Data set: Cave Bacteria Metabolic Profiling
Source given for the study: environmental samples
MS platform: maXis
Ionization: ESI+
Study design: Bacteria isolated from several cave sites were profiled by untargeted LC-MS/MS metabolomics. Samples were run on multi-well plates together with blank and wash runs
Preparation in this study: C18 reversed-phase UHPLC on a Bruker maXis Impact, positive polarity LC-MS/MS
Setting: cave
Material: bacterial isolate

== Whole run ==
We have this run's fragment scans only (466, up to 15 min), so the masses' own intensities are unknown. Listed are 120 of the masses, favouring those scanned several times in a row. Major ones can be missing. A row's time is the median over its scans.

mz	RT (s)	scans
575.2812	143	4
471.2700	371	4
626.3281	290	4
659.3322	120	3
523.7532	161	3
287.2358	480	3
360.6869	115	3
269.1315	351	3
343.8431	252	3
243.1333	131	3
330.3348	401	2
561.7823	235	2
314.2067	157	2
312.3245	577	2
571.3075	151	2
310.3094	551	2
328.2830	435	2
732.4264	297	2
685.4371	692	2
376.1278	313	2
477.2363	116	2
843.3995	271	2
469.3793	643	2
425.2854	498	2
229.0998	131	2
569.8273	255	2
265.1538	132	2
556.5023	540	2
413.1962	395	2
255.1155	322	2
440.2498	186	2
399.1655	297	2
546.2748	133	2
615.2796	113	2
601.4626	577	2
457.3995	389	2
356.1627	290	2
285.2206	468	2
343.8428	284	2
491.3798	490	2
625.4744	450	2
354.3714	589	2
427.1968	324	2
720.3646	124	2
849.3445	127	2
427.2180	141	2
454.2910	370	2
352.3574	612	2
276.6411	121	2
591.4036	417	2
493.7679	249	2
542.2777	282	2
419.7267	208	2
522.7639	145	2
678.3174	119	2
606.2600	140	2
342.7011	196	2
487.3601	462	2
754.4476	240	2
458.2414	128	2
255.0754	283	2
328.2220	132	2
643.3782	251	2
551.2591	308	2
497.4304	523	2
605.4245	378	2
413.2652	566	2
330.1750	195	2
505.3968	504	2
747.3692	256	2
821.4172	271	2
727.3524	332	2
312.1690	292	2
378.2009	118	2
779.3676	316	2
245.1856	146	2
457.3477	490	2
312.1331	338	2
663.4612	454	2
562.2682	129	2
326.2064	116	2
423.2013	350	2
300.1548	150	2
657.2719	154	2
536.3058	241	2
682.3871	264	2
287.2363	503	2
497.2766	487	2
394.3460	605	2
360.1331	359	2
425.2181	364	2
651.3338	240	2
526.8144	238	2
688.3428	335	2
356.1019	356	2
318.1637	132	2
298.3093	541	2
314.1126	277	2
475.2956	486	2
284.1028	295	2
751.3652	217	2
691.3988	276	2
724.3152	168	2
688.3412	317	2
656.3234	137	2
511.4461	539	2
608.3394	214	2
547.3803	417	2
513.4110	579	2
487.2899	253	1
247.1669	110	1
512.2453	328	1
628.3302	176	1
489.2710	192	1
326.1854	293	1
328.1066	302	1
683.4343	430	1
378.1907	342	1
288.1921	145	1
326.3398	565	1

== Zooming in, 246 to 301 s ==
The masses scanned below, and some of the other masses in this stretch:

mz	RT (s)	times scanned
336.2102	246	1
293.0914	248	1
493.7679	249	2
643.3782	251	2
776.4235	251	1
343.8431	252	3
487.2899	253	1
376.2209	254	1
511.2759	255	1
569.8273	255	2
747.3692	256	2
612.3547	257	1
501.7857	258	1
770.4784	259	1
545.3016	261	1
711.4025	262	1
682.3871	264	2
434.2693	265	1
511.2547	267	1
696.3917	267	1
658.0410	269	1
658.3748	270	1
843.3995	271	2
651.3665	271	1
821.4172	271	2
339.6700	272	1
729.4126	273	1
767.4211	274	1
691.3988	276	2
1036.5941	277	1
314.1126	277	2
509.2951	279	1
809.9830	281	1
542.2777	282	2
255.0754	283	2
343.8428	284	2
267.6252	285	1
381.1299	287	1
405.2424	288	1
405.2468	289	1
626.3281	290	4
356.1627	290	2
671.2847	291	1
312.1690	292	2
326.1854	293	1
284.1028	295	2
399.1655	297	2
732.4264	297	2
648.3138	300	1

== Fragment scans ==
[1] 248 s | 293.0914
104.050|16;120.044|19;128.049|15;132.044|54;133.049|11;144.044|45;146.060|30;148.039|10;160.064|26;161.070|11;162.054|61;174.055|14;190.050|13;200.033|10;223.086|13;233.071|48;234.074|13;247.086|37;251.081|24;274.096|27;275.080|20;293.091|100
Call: Likely formula C17H12N2O3 ([M+H]+, ion C17H13N2O3+). (p = 0.88).
Candidates, with the chance of each: O=C1CC2(O)c3ccccc3N3C(=O)c4ccccc4N1C32 as [M+H]+, p=18% | 2-[(2,5-dioxo-1-phenylpyrrolidin-3-yl)amino]benzoic acid, O=C(O)c1ccccc1NC1CC(=O)N(c2ccccc2)C1=O as [M+H-H2O]+, p=7% | 3-(1,2-benzoxazol-3-yl)-1-phenylpyrrolidine-2,5-dione, O=C1CC(c2noc3ccccc23)C(=O)N1c1ccccc1 as [M+H]+, p=4% | none of these, p=71%
Peak assignments: 293.091 precursor | 275.080 C17H11N2O2+ (loss of H2O) | 251.081 C15H11N2O2+ (loss of C2H2O) | 247.086 C16H11N2O+ (loss of CH2O2) | 233.071 C15H9N2O+ (loss of C2H4O2) | 223.086 C14H11N2O+ (loss of C3H2O2) | 200.033 C11H6NO3+ (loss of C6H7N) | 190.050 C10H8NO3+ | 174.055 C10H8NO2+ | 162.054 C9H8NO2+ | 161.070 C9H9N2O+ | 148.039 C8H6NO2+ | 146.060 C9H8NO+ | 144.044 C9H6NO+ | 132.044 C8H6NO+ | 128.049 C9H6N+ | 120.044 C7H6NO+ | 104.050 C7H6N+

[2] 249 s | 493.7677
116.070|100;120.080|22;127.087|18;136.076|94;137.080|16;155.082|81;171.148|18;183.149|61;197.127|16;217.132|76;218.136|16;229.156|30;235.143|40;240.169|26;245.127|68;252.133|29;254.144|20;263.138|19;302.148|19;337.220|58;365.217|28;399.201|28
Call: By mass alone: 116.070 C5H10NO2+.

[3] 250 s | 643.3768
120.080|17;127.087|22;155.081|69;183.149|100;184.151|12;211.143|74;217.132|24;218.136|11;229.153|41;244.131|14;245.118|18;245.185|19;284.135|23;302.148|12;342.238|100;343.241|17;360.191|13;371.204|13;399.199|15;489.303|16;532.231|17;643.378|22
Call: Likely formula C33H50N6O7 ([M+H]+, ion C33H51N6O7+). (p = 0.81). Likely class: Polypeptides.
Candidates for C33H50N6O7 [M+H]+, with the chance of each: CCC(C)C(NC(=O)C(NC(=O)C1CCCN1C(=O)C(Cc1ccccc1)NC(=O)C1CCCN1C(=O)CN)C(C)CC)C(=O)O, p=9% | CCC(C)C(NC(=O)C1CCCN1C(=O)C(Cc1ccccc1)NC(=O)C1CCCN1C(=O)CN)C(=O)NC(CC(C)C)C(=O)O, p=3% | none of these, p=88%
Peak assignments: 643.378 precursor | 284.135 C11H18N5O4+ | 245.185 C12H25N2O3+ | 229.153 C11H21N2O3+ | 183.149 C10H19N2O+ | 155.081 C7H11N2O2+ | 127.087 C6H11N2O+ | 120.080 C8H10N+

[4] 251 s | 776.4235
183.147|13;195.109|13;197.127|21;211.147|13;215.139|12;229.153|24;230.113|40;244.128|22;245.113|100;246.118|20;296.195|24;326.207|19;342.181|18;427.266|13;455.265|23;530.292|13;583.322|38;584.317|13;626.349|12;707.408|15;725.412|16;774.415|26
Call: No confident match or formula.

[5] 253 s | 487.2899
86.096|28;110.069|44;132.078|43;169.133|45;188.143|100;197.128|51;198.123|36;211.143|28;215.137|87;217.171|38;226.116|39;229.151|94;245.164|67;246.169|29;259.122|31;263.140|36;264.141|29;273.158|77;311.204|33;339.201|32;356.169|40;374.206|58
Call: Likely formula C26H38N4O5 ([M+H]+, ion C26H39N4O5+). This scan alone may not settle the call. (p = 0.73).
Peak assignments: 374.206 C20H28N3O4+ | 339.201 C16H27N4O4+ | 311.204 C21H27O2+ | 264.141 C18H18NO+ | 259.122 C18H15N2+ | 226.116 C10H16N3O3+ | 217.171 C14H21N2+ | 215.137 C10H19N2O3+ | 211.143 C11H19N2O2+ | 198.123 C9H16N3O2+ | 197.128 C10H17N2O2+ | 188.143 C13H18N+ | 169.133 C9H17N2O+ | 132.078 C4H10N3O2+ | 110.069 C5H8N3+ | 86.096 C5H12N+

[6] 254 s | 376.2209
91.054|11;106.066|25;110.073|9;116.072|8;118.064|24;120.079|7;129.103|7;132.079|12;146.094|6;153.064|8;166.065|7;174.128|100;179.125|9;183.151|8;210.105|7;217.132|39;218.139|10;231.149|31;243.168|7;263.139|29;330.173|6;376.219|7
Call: Ion formula probably C20H30N3O4+. This scan alone may not settle the call. (p = 0.84).
Peak assignments: 376.219 precursor | 330.173 C19H24NO4+ (loss of CH6N2) | 263.139 C14H19N2O3+ | 243.168 C12H23N2O3+ | 231.149 C14H19N2O+ | 218.139 C10H20NO4+ | 217.132 C13H17N2O+ | 183.151 C10H19N2O+ | 174.128 C12H16N+ | 166.065 C12H8N+ | 132.079 C9H10N+ | 129.103 C6H13N2O+ | 120.079 C8H10N+ | 118.064 C8H8N+ | 116.072 C5H10NO2+ | 106.066 C7H8N+ | 91.054 C7H7+

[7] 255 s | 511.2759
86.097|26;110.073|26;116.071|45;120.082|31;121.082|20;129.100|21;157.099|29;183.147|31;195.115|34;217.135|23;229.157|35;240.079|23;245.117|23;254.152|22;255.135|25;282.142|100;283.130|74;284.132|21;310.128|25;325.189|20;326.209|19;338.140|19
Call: By mass alone: 116.071 C5H10NO2+, 86.097 C5H12N+.

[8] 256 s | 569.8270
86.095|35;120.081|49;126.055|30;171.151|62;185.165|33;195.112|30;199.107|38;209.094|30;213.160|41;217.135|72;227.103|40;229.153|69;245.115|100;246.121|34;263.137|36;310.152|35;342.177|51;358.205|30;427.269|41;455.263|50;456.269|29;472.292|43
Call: By mass alone: 86.095 C5H12N+.

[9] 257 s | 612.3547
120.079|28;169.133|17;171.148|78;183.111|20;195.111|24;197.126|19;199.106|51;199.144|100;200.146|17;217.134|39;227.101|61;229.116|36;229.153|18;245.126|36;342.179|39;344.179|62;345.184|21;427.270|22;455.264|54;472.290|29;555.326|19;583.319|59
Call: Unknown.

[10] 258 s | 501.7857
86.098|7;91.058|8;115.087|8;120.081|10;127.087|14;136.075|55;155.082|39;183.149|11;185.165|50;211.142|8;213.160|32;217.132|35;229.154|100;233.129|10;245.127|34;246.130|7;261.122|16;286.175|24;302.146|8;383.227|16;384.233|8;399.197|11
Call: By mass alone: 115.087 C5H11N2O+, 86.098 C5H12N+.

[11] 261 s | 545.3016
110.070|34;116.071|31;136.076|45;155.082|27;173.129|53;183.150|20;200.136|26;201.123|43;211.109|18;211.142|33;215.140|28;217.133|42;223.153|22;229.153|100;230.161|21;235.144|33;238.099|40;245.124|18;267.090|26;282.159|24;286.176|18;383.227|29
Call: By mass alone: 116.071 C5H10NO2+.

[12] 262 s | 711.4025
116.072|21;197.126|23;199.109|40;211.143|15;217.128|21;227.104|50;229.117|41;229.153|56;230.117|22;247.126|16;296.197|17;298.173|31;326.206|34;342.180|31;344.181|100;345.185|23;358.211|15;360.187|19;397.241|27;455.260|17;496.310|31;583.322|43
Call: By mass alone: 116.072 C5H10NO2+.

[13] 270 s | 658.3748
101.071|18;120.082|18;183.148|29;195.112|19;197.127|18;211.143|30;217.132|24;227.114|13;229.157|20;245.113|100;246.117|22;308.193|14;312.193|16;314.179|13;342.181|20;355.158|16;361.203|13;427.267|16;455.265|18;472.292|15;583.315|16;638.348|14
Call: By mass alone: 101.071 C4H9N2O+.

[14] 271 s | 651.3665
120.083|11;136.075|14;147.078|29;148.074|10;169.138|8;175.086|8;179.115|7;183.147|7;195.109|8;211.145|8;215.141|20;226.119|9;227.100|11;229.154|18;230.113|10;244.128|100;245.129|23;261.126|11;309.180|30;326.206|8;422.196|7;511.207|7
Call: Likely formula C31H50N6O9 ([M+H]+, ion C31H51N6O9+). This scan alone may not settle the call. (p = 0.79).
Peak assignments: 422.196 C20H28N3O7+ | 230.113 C9H16N3O4+ | 229.154 C11H21N2O3+ | 226.119 C10H16N3O3+ | 211.145 C11H19N2O2+ | 195.109 C5H15N4O4+ | 175.086 C10H11N2O+ | 147.078 C5H11N2O3+ | 120.083 C8H10N+

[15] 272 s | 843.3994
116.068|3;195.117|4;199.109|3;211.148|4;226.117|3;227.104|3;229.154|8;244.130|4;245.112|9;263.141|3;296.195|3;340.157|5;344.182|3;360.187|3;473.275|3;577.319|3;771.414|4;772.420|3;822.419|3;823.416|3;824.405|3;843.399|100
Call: Likely formula C41H56N8O10 ([M+Na]+, ion C41H56N8NaO10+). This ion alone may not settle the call. (p = 0.74)

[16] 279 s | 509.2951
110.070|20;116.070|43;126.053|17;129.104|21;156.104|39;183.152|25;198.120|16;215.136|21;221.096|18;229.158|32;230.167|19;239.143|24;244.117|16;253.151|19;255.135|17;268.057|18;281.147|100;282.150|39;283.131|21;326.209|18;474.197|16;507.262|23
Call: Likely formula C25H40N4O7 ([M+H]+, ion C25H41N4O7+). This scan alone may not settle the call. (p = 0.84).
Peak assignments: 283.131 C13H19N2O5+ | 268.057 C10H10N3O6+ | 255.135 C12H19N2O4+ | 253.151 C8H21N4O5+ | 244.117 C11H18NO5+ | 239.143 C17H19O+ | 230.167 C14H20N3+ | 229.158 C16H21O+ | 221.096 C16H13O+ | 156.104 C8H14NO2+ | 116.070 C5H10NO2+ | 110.070 C5H8N3+

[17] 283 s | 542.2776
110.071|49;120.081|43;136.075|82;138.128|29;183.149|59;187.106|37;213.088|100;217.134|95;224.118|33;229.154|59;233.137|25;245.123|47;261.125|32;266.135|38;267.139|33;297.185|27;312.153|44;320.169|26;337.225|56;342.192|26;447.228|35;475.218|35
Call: By mass alone: 138.128 C9H16N+.

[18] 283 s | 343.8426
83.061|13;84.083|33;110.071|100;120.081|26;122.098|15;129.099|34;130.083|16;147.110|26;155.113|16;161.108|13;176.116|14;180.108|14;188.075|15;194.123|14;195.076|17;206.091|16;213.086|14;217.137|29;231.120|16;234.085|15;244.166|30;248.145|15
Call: By mass alone: 122.098 C8H12N+, 83.061 C4H7N2+.

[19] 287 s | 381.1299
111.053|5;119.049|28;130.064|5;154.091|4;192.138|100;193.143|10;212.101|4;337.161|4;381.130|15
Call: Ion formula probably C20H22NaO6+. This ion alone may not settle the call. Much of the strong signal is not assigned to this ion.

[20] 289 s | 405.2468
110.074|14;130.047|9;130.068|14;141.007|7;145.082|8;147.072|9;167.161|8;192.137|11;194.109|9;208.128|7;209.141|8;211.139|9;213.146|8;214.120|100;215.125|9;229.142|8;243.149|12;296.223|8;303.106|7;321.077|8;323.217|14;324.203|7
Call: Ion formula probably C24H34N2NaO2+. This ion alone may not settle the call. (p = 0.60)

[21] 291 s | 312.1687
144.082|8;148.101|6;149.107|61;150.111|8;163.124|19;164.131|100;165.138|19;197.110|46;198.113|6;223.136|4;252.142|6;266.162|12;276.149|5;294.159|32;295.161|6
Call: Ion formula C18H22N3O2+; adduct and structure open. (p = 0.96). Likely class: Indoles and derivatives.
Peak assignments: 294.159 C18H20N3O+ (loss of H2O) | 276.149 C18H18N3+ (loss of 2 H2O) | 165.138 C10H17N2+ | 163.124 C10H15N2+ | 149.107 C9H13N2+ | 144.082 C10H10N+

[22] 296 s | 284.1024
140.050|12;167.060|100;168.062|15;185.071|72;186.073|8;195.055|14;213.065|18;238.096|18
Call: [M+H]+ of C15H13N3O3; best candidate, uncertain: 2-(9H-pyrido[3,4-b]indole-3-carbonylamino)propanoic acid, CC(NC(=O)c1cc2c(cn1)[nH]c1ccccc12)C(=O)O. (p = 0.51). Likely class: Indoles and derivatives.
Candidates for C15H13N3O3 [M+H]+, with the chance of each: 2-(9H-pyrido[3,4-b]indole-3-carbonylamino)propanoic acid, CC(NC(=O)c1cc2c(cn1)[nH]c1ccccc12)C(=O)O, p=51% | CC(NC(=O)c1nccc2c1[nH]c1ccccc12)C(=O)O (in silico), p=8% | none of these, p=41%
Peak assignments: 238.096 C14H12N3O+ (loss of CH2O2) | 213.065 C12H9N2O2+ (loss of C3H5NO) | 195.055 C12H7N2O+ (loss of C3H7NO2) | 185.071 C11H9N2O+ (loss of C4H5NO2) | 167.060 C11H7N2+ | 140.050 C10H6N+

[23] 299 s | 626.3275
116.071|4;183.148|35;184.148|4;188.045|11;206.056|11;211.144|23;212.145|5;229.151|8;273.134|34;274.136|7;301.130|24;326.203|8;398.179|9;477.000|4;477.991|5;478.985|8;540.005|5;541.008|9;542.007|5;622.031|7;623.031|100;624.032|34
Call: Likely formula C31H43N7O7 ([M+H]+, ion C31H44N7O7+). (p = 0.94).
Peak assignments: 326.203 C11H28N5O6+ | 211.144 C11H19N2O2+ | 206.056 C9H8N3O3+ | 188.045 C9H6N3O2+ | 183.148 C10H19N2O+ | 116.071 C5H10NO2+

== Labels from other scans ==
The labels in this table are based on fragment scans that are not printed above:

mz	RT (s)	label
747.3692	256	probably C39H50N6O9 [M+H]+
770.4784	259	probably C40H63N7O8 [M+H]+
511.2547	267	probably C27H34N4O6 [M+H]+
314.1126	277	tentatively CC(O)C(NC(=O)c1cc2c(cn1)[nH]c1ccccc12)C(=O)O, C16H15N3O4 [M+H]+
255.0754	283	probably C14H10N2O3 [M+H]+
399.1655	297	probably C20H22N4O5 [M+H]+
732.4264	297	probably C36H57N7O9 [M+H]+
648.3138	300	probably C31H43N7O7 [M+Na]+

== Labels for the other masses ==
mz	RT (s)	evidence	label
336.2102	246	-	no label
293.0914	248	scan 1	probably C17H12N2O3 [M+H]+
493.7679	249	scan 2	no label
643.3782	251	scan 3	probably C33H50N6O7 [M+H]+
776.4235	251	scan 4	no label
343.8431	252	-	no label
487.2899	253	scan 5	probably C26H38N4O5 [M+H]+
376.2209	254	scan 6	tentatively C20H30N3O4+
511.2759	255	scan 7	no label
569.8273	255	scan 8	no label
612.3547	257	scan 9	no label
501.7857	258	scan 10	no label
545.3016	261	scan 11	no label
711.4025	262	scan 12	no label
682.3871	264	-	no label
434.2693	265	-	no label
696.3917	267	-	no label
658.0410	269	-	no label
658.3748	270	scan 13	no label
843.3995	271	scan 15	probably C41H56N8O10 [M+Na]+
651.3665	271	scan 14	probably C31H50N6O9 [M+H]+
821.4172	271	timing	probably [M+H]+ of the molecule that gives 843.3995 (C41H56N8O10)
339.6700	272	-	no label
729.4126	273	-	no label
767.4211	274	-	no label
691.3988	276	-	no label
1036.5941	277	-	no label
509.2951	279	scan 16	probably C25H40N4O7 [M+H]+
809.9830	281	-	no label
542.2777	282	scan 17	no label
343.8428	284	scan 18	no label
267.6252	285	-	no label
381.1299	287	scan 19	tentatively C20H22NaO6+ (the spectrum may be mixed)
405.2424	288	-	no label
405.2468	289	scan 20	tentatively C24H34N2NaO2+
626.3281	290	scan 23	probably C31H43N7O7 [M+H]+
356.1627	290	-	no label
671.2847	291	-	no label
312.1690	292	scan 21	C18H22N3O2+
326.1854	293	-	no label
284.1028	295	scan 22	tentatively 2-(9H-pyrido[3,4-b]indole-3-carbonylamino)propanoic acid, C15H13N3O3 [M+H]+

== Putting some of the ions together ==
- At 271 s, 2 masses probably come from one molecule, C41H56N8O10: 843.3995 [M+Na]+ and 821.4172 [M+H]+.